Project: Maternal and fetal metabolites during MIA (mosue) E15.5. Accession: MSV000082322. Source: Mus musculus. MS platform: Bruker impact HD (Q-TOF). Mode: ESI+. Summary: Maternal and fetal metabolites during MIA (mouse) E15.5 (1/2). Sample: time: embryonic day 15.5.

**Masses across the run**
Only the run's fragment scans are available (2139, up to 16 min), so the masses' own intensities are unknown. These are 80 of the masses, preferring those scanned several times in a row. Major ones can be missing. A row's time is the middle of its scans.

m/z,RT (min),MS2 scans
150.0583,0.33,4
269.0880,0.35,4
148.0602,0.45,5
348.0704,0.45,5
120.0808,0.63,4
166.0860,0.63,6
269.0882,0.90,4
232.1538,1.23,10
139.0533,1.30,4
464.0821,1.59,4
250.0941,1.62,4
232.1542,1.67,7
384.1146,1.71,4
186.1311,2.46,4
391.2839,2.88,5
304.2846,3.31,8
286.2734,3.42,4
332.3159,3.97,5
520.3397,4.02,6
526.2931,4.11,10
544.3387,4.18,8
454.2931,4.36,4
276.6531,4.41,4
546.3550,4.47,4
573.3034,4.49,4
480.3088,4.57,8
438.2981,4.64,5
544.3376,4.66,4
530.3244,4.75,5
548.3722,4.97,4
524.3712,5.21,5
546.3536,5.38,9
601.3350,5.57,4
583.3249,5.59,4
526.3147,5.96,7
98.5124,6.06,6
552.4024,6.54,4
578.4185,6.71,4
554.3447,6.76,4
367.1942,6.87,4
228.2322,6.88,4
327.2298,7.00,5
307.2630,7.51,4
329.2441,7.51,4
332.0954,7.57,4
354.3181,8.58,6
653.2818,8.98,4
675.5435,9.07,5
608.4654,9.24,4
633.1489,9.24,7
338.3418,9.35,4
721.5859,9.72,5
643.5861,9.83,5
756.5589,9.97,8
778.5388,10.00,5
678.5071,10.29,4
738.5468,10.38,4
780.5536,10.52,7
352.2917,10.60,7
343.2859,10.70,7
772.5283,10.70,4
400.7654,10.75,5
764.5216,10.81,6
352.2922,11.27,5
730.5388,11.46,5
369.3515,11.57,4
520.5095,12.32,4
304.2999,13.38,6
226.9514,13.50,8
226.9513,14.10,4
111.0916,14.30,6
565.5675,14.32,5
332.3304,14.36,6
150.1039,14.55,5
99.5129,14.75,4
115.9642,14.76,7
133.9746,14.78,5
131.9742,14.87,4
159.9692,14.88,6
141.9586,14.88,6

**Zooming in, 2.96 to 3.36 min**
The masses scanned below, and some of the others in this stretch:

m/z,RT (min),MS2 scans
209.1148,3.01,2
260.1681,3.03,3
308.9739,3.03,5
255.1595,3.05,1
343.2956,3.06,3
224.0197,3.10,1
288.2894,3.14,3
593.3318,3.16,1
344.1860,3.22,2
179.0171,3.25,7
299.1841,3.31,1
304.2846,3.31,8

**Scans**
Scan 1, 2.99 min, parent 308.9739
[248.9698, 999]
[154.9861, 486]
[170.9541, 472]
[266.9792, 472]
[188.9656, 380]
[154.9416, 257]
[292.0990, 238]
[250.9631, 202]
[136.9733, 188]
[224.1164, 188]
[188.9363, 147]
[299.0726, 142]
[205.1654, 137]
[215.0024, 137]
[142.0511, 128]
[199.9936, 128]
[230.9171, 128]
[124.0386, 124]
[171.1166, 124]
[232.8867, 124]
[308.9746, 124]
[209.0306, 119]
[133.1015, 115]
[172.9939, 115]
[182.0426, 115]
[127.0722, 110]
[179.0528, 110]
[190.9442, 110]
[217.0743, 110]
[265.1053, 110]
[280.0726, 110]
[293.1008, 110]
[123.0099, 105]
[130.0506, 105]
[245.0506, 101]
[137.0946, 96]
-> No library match. No formula scored well.

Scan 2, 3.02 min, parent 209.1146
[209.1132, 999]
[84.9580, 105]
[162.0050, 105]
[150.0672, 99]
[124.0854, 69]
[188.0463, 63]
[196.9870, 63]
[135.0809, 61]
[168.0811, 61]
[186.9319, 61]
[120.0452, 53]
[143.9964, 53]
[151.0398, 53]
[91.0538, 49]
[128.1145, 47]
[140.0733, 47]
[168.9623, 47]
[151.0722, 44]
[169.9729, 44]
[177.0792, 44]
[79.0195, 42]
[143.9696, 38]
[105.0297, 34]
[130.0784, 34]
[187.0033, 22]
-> Ion formula probably C10H18NaO3+. This spectrum alone may not be enough to confirm it.

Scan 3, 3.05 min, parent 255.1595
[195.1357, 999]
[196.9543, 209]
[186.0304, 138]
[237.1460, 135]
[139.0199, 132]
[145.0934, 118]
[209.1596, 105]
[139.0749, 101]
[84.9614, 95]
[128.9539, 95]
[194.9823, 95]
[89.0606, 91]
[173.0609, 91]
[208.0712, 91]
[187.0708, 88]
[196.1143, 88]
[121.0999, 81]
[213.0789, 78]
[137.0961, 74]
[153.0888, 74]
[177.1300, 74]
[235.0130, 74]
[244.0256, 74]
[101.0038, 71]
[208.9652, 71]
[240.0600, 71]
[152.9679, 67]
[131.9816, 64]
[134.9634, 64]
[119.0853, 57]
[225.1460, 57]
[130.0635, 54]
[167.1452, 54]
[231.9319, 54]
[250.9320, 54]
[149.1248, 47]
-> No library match. No formula scored well. Fragments with one fitting formula: 137.0961 C9H13O+, 119.0853 C9H11+.

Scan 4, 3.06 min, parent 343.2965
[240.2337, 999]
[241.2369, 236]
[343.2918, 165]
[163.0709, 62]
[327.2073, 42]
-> Ion formula probably C19H39N2O3+. A better scan would help confirm this.

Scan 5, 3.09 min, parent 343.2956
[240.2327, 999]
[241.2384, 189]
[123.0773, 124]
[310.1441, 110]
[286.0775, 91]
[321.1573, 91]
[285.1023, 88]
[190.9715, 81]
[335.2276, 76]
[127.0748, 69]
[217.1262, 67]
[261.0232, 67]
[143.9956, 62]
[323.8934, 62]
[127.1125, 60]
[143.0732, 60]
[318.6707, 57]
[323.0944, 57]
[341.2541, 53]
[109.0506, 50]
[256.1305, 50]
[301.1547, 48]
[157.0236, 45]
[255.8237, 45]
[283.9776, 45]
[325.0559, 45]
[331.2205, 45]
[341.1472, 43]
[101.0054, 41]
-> Ion formula probably C19H39N2O3+. Class: Carboxylic acids and derivatives.

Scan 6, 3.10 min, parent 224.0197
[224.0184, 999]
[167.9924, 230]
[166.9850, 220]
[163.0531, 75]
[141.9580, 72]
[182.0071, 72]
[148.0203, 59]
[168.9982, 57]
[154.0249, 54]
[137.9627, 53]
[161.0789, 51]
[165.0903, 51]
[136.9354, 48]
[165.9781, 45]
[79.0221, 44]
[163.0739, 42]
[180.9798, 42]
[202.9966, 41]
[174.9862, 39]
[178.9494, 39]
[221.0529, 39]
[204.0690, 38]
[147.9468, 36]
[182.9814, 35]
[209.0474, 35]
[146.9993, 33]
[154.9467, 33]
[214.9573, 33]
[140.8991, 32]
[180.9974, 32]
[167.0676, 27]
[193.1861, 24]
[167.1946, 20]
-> Peaks explained: 167.9924 C7H6NS2+, 165.9781 C7H4NS2+, 148.0203 C8H6NS+. C10H10NOS2+; most likely C10H9NOS2 as [M+H]+. No structure assigned.

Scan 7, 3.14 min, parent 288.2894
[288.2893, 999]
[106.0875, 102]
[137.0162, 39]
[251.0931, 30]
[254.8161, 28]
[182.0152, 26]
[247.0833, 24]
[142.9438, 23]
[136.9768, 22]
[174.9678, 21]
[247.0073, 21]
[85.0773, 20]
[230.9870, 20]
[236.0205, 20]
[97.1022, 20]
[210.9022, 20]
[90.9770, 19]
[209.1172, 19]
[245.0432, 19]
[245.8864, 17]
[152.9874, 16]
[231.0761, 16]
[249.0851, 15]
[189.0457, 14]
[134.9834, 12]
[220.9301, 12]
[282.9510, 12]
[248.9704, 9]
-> The ion is C17H38NO2+.

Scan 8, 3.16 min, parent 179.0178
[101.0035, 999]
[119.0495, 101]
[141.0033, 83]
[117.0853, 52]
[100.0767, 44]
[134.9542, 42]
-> Ion formula probably C4H12NaO2S2+.

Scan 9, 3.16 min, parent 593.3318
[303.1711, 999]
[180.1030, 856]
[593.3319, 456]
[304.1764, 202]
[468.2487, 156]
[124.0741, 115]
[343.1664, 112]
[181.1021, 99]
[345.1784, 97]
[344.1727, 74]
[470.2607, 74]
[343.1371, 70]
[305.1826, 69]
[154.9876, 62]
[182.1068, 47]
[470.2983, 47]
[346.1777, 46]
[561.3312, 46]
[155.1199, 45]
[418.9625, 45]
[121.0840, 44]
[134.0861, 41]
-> Tentatively Urobilinogen, CCC1=C(C)C(Cc2[nH]c(Cc3[nH]c(CC4NC(=O)C(C)=C4CC)c(C)c3CCC(=O)O)c(CCC(=O)O)c2C)NC1=O (C33H44N4O6, [M+H]+). Class: Tetrapyrroles and derivatives.
Possible structures for C33H44N4O6 [M+H]+ (probability): Urobilinogen, CCC1=C(C)C(Cc2[nH]c(Cc3[nH]c(CC4NC(=O)C(C)=C4CC)c(C)c3CCC(=O)O)c(CCC(=O)O)c2C)NC1=O (0.61); CCC1=C(C)C(Cc2[nH]c(Cc3[nH]c(CC4NC(=O)C(CC)=C4C)c(C)c3CCC(=O)O)c(CCC(=O)O)c2C)NC1=O (0.06); other (0.33)

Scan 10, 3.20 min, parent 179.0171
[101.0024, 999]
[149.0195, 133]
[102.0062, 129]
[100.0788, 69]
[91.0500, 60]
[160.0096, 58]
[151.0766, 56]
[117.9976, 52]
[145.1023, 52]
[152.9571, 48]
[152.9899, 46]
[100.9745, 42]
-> Ion formula probably C4H12NaO2S2+. A better scan would help confirm this.

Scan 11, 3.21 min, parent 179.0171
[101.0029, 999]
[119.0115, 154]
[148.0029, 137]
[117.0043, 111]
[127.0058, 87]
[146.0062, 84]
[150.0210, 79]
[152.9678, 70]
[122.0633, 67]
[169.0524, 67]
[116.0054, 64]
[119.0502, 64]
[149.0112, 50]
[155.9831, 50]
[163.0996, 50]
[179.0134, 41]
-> Ion formula probably C4H12NaO2S2+. A better scan would help confirm this.

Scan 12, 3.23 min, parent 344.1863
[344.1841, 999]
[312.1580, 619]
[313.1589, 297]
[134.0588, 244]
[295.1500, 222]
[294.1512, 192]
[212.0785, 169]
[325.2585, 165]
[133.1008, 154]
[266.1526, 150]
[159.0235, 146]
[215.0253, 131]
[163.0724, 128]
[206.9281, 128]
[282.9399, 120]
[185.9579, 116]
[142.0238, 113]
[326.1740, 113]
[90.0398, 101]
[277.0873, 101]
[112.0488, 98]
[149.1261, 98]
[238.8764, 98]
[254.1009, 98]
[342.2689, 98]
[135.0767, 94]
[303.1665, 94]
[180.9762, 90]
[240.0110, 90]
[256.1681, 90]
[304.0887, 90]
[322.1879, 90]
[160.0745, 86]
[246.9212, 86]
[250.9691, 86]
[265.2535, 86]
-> Ion formula probably C20H26NO4+.

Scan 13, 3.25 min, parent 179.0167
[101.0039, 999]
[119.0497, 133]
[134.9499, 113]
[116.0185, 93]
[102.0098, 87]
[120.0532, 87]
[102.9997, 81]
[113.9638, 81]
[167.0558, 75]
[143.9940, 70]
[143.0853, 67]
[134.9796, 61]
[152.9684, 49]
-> Ion formula probably C4H12NaO2S2+. A better scan would help confirm this.

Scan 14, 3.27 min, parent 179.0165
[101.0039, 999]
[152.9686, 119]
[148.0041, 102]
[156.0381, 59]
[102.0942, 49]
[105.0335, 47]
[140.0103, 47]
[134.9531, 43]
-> Ion formula probably C4H12NaO2S2+. A better scan would help confirm this.

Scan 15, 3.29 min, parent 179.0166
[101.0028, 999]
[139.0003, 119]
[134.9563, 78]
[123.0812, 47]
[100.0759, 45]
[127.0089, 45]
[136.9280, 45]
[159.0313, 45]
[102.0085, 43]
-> Ion formula probably C4H12NaO2S2+. A better scan would help confirm this.

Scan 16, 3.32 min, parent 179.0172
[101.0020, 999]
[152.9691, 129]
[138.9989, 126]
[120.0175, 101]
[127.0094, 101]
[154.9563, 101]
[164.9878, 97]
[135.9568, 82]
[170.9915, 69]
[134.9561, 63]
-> Ion formula probably C4H12NaO2S2+. A better scan would help confirm this.

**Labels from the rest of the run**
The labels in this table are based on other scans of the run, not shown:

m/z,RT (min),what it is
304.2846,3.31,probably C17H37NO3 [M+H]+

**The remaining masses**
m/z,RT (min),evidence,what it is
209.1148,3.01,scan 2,tentatively C10H18NaO3+
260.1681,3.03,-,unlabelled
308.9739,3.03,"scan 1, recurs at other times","unlabelled (perhaps background, or a peak's tail)"
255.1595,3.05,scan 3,unlabelled
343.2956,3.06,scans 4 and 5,tentatively C19H39N2O3+
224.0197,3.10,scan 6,probably C10H9NOS2 [M+H]+
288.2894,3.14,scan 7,probably C17H38NO2+
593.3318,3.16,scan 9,"tentatively Urobilinogen, C33H44N4O6 [M+H]+"
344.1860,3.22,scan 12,tentatively C20H26NO4+
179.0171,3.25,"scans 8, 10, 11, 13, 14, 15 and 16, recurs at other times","tentatively C4H12NaO2S2+ (perhaps background, or a peak's tail)"
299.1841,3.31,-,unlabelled